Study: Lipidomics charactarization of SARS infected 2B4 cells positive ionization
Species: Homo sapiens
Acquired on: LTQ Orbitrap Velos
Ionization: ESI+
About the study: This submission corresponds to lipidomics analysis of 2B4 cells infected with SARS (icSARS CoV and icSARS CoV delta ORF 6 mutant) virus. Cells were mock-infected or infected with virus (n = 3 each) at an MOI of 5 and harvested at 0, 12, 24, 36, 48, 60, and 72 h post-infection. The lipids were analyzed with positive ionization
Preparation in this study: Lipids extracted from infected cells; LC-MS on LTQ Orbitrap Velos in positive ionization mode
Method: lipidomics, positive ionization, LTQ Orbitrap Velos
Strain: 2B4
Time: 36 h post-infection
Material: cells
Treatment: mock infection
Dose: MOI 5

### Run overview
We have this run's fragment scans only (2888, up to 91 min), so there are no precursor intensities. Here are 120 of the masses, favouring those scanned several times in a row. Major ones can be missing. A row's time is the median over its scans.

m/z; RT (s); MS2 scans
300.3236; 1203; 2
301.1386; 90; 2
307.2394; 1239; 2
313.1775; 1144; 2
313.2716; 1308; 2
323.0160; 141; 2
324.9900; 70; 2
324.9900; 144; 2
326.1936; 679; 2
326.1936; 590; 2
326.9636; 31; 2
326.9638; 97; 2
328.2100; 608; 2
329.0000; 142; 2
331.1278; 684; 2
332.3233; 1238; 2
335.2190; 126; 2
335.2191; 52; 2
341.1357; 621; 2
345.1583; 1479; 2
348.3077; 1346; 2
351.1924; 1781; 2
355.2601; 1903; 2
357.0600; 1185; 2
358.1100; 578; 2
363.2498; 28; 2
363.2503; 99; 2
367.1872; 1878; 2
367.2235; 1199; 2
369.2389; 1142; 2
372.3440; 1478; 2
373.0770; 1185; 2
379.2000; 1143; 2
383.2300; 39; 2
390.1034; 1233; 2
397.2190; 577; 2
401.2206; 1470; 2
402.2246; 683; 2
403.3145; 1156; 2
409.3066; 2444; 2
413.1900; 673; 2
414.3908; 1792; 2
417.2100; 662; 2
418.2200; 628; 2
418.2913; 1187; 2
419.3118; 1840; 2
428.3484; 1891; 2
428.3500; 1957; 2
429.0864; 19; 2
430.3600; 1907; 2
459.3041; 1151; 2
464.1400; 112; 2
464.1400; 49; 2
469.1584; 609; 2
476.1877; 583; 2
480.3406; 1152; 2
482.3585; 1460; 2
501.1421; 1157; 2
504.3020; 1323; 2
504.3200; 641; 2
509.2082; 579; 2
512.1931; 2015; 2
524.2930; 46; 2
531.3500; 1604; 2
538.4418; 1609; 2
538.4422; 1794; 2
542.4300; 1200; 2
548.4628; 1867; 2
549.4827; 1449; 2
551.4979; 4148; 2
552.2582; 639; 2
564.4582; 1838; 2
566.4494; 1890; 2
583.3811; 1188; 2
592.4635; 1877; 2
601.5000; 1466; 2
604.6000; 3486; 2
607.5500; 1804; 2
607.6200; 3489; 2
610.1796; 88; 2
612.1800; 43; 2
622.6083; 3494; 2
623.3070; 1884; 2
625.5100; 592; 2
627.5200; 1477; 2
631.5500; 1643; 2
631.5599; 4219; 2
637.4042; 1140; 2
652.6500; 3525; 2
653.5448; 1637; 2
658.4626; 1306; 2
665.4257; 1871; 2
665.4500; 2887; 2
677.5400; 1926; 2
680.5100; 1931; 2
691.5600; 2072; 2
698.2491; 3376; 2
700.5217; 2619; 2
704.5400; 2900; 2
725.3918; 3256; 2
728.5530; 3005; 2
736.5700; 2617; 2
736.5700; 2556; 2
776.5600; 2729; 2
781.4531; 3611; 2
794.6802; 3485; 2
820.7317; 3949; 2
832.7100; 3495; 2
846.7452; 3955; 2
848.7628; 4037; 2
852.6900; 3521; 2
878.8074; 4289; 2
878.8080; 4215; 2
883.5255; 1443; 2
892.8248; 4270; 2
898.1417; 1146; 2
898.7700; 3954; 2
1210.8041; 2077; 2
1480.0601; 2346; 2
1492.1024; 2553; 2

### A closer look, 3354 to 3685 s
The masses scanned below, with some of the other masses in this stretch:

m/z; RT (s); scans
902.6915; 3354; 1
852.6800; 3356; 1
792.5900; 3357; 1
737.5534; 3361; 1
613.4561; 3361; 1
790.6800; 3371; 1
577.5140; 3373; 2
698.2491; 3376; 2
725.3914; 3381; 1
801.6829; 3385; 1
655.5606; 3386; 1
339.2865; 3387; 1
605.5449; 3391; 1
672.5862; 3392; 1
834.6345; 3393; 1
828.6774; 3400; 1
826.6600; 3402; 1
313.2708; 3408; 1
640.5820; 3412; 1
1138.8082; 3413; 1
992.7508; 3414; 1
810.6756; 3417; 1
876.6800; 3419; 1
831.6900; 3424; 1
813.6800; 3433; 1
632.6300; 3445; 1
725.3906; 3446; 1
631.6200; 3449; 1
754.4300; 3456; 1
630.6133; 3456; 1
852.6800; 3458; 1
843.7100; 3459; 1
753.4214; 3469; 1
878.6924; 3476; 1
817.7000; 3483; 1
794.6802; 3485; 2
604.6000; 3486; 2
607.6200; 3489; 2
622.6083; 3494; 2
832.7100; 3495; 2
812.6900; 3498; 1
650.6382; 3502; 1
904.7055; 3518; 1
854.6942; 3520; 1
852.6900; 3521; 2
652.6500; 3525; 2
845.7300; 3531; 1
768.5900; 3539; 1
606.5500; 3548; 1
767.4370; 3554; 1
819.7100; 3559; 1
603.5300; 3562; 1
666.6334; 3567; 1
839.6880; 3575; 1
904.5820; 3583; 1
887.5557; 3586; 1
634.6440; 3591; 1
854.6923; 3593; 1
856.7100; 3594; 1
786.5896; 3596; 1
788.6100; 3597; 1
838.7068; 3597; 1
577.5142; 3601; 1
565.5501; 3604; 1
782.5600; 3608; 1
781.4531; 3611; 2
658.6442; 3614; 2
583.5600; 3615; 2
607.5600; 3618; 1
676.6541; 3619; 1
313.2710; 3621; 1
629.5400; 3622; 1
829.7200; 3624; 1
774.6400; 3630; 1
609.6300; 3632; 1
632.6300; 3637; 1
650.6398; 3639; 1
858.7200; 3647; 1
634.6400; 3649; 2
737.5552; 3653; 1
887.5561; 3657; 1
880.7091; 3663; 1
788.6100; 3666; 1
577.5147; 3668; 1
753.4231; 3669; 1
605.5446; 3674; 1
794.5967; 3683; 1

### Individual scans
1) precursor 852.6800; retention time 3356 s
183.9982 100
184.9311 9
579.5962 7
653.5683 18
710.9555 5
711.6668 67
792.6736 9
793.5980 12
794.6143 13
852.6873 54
Ion formula probably C50H95NO7P+.
Peak assignments:
183.9982: C3H7NO6P+
794.6143: C47H87O7P+•
852.6873: C50H95NO7P+ (precursor)

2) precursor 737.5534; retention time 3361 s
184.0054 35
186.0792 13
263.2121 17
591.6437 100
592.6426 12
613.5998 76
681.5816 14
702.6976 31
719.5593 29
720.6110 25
Ion formula probably C42H78N2O6P+. This scan alone may not settle the call.

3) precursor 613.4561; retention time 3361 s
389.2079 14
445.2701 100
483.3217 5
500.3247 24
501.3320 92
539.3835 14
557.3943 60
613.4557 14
Formula candidates: C42H61O3+ 0.75. Top candidate: [M+H]+ of C42H60O3. Assuming C42H61O3+: assigned ions: 557.3943 C38H53O3+, 539.3835 C38H51O2+, 501.3320 C34H45O3+, 483.3217 C34H43O2+, 445.2701 C30H37O3+, 389.2079 C26H29O3+. Precursor loses C4H8 to 557.3943.

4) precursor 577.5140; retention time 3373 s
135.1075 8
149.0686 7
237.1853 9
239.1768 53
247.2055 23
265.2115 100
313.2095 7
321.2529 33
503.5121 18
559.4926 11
The ion is C37H69O4+. This scan alone may not settle the call.

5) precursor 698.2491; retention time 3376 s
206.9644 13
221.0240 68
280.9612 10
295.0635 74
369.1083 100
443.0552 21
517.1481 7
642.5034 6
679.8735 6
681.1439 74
Reads as siloxane background ion. This scan alone may not settle the call.

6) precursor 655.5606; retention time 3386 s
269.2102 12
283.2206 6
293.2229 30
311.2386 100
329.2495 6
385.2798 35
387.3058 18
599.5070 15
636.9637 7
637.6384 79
Ion formula probably C43H75O4+. This scan alone may not settle the call.

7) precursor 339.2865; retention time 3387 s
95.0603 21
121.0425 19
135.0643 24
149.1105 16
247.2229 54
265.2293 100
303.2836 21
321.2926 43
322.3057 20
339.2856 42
Ion formula probably C21H39O3+. This scan alone may not settle the call. Much of the strong signal is not assigned to this ion.

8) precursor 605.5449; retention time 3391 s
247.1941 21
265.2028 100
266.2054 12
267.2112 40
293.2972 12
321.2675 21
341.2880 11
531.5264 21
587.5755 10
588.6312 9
The ion is C39H73O4+. This scan alone may not settle the call.

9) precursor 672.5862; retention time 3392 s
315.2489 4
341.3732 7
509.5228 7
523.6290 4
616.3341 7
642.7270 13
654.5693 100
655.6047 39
Ion formula probably C43H78NO4+.

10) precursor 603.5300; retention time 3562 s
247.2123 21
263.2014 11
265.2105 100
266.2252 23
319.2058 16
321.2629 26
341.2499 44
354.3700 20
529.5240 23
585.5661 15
The ion is C39H71O4+. This scan alone may not settle the call.

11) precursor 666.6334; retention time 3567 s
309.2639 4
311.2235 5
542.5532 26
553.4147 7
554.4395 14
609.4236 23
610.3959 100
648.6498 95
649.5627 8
Ion formula probably C42H84NO4+. Much of the strong signal is not assigned to this ion.

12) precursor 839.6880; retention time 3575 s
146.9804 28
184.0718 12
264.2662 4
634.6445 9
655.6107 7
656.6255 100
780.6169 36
Ion C47H97N2NaO6P+, likely [M+Na]+ of C47H97N2O6P; structure open. Class: Sphingolipids.
Peak assignments:
146.9804: C2H5NaO4P+
264.2662: C18H34N+
634.6445: C42H84NO2+
656.6255: C42H83NNaO2+ (C5H14NO4P lost)
780.6169: C44H88NNaO6P+ (C3H9N lost)

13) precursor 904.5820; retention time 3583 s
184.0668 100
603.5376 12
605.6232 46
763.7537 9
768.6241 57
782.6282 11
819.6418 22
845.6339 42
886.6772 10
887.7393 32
Ion formula probably C47H87NO13P+. This scan alone may not settle the call.

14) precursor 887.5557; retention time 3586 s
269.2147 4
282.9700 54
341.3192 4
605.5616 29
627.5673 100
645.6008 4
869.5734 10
Ion C45H85NaO13P+, likely [M+Na]+ of C45H85O13P; structure open. Class: Glycerophospholipids. This scan alone may not settle the call.
Peak assignments:
605.5616: C43H73O+
627.5673: C42H75O3+

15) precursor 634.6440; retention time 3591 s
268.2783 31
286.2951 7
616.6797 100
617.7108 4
Ion formula probably C42H84NO2+. This scan alone may not settle the call. Much of the strong signal is not assigned to this ion.

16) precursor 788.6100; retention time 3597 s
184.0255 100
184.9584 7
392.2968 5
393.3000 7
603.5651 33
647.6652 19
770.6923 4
Ion formula probably C44H87NO8P+. This scan alone may not settle the call.

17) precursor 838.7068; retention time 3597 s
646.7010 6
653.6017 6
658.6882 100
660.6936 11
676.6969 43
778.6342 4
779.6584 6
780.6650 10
The ion is C50H96NO8+. This scan alone may not settle the call.

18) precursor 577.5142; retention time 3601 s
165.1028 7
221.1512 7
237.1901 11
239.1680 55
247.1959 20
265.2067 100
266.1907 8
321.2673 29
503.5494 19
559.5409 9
Ion formula probably C37H69O4+. This scan alone may not settle the call.

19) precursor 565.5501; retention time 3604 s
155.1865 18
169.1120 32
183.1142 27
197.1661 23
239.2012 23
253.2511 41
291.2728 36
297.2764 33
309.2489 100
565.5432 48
Ion formula probably C37H73O3+. This ion alone may not settle the call. Much of the strong signal is not assigned to this ion.

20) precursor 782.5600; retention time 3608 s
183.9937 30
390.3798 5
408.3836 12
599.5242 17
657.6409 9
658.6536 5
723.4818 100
Ion formula probably C42H82NNaO8P+.

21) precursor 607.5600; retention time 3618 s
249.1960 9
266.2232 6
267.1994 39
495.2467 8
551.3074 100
The ion is C39H75O4+. This scan alone may not settle the call.

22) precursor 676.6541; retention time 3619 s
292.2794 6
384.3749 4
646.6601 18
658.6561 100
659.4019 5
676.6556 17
Ion formula probably C44H86NO3+.

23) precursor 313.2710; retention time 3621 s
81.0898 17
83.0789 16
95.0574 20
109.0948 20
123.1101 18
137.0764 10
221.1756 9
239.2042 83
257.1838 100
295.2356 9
Ion formula probably C19H37O3+. This scan alone may not settle the call. Much of the strong signal is not assigned to this ion.

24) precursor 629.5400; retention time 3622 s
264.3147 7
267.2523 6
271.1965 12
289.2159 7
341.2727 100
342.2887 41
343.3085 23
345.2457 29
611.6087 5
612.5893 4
Ion formula probably C39H74NaO4+. This ion alone may not settle the call. Much of the strong signal is not assigned to this ion.

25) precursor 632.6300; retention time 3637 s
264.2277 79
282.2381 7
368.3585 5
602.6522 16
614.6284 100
The ion is C42H82NO2+. This scan alone may not settle the call.

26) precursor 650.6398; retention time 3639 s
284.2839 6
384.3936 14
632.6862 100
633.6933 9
The ion is C42H84NO3+. This scan alone may not settle the call.

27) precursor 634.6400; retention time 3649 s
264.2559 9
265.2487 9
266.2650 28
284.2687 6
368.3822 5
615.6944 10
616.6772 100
Reads as inorganic or metal-containing ion. This scan alone may not settle the call.

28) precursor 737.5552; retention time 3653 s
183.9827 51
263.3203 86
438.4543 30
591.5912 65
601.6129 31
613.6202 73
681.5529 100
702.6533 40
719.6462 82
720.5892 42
Ion formula probably C42H78N2O6P+. This scan alone may not settle the call.

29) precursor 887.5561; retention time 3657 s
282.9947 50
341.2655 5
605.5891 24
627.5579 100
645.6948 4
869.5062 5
Ion C45H85NaO13P+, likely [M+Na]+ of C45H85O13P; structure open. This scan alone may not settle the call.
Peak assignments:
341.2655: C20H37O4+

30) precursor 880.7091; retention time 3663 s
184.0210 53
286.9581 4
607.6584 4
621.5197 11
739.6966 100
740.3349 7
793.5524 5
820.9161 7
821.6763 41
The ion is C52H99NO7P+. This scan alone may not settle the call.

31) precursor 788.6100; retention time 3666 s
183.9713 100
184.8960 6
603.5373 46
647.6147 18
Ion formula probably C44H87NO8P+. Much of the strong signal is not assigned to this ion.

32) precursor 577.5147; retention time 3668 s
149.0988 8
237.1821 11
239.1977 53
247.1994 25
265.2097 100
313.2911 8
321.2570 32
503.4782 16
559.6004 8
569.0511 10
Ion formula probably C37H69O4+.

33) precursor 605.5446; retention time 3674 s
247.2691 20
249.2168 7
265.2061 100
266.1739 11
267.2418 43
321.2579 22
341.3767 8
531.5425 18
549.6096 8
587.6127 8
The ion is C39H73O4+. This scan alone may not settle the call.

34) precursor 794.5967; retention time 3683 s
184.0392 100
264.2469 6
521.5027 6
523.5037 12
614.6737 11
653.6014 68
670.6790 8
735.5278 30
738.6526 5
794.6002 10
Ion formula probably C46H85NO7P+. This scan alone may not settle the call.

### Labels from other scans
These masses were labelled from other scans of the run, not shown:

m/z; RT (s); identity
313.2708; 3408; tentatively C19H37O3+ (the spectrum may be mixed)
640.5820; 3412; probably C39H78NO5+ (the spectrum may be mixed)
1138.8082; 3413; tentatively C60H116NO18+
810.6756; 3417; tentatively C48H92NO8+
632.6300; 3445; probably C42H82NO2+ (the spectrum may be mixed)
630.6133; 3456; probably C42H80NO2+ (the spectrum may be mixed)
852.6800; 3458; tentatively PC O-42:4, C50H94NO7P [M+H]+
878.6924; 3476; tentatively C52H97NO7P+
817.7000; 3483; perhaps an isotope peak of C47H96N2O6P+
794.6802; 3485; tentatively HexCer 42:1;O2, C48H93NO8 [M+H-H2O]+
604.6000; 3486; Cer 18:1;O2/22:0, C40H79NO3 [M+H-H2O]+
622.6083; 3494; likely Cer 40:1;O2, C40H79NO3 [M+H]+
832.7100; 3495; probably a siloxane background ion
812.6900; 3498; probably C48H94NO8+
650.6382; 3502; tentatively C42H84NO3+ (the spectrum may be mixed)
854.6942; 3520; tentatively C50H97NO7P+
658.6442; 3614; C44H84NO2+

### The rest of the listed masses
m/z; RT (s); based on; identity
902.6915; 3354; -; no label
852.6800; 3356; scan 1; tentatively C50H95NO7P+
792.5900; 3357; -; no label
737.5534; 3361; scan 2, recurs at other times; tentatively C42H78N2O6P+ (perhaps background, or a peak's tail)
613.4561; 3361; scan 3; no label
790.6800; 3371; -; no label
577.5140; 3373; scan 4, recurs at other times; probably C37H69O4+ (perhaps background, or a peak's tail)
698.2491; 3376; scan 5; probably a siloxane background ion
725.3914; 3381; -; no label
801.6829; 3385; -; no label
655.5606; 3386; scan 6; tentatively C43H75O4+
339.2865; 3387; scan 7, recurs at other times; tentatively C21H39O3+ (the spectrum may be mixed) (perhaps background, or a peak's tail)
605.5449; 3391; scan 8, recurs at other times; probably C39H73O4+ (perhaps background, or a peak's tail)
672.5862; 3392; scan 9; tentatively C43H78NO4+
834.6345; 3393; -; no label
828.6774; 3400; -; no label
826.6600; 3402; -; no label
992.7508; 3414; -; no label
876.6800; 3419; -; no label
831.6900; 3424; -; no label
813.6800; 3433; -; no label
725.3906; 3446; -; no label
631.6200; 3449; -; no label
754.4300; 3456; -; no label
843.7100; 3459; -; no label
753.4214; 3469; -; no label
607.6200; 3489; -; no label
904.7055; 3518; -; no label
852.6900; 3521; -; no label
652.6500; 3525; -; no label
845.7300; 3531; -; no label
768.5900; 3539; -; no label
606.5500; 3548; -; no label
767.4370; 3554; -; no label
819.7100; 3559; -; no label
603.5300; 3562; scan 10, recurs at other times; probably C39H71O4+ (perhaps background, or a peak's tail)
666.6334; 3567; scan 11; tentatively C42H84NO4+ (the spectrum may be mixed)
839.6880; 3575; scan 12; probably C47H97N2O6P [M+Na]+
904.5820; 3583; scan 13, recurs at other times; tentatively C47H87NO13P+ (perhaps background, or a peak's tail)
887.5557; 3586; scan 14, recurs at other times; probably C45H85O13P [M+Na]+ (perhaps background, or a peak's tail)
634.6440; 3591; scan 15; tentatively C42H84NO2+ (the spectrum may be mixed)
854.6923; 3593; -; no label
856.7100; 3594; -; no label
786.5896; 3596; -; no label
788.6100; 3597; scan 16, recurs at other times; tentatively C44H87NO8P+ (perhaps background, or a peak's tail)
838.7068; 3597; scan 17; probably C50H96NO8+
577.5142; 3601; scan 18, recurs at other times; tentatively C37H69O4+ (perhaps background, or a peak's tail)
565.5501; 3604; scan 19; tentatively C37H73O3+ (the spectrum may be mixed)
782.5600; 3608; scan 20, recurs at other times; tentatively C42H82NNaO8P+ (perhaps background, or a peak's tail)
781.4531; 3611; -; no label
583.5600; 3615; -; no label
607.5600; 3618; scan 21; probably C39H75O4+
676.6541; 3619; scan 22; tentatively C44H86NO3+
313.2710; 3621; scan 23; tentatively C19H37O3+ (the spectrum may be mixed)
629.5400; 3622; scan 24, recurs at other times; tentatively C39H74NaO4+ (the spectrum may be mixed) (perhaps background, or a peak's tail)
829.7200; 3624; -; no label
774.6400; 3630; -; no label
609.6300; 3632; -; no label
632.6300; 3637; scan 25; probably C42H82NO2+
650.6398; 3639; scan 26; probably C42H84NO3+
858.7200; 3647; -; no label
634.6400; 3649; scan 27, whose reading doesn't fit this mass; no label
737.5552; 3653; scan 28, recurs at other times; tentatively C42H78N2O6P+ (perhaps background, or a peak's tail)
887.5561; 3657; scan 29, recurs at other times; probably C45H85O13P [M+Na]+ (perhaps background, or a peak's tail)
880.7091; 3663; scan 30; probably C52H99NO7P+
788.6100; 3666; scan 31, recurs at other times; tentatively C44H87NO8P+ (the spectrum may be mixed) (perhaps background, or a peak's tail)
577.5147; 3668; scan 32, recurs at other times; tentatively C37H69O4+ (perhaps background, or a peak's tail)
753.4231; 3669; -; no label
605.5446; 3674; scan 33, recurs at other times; probably C39H73O4+ (perhaps background, or a peak's tail)
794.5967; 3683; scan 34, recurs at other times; tentatively C46H85NO7P+ (perhaps background, or a peak's tail)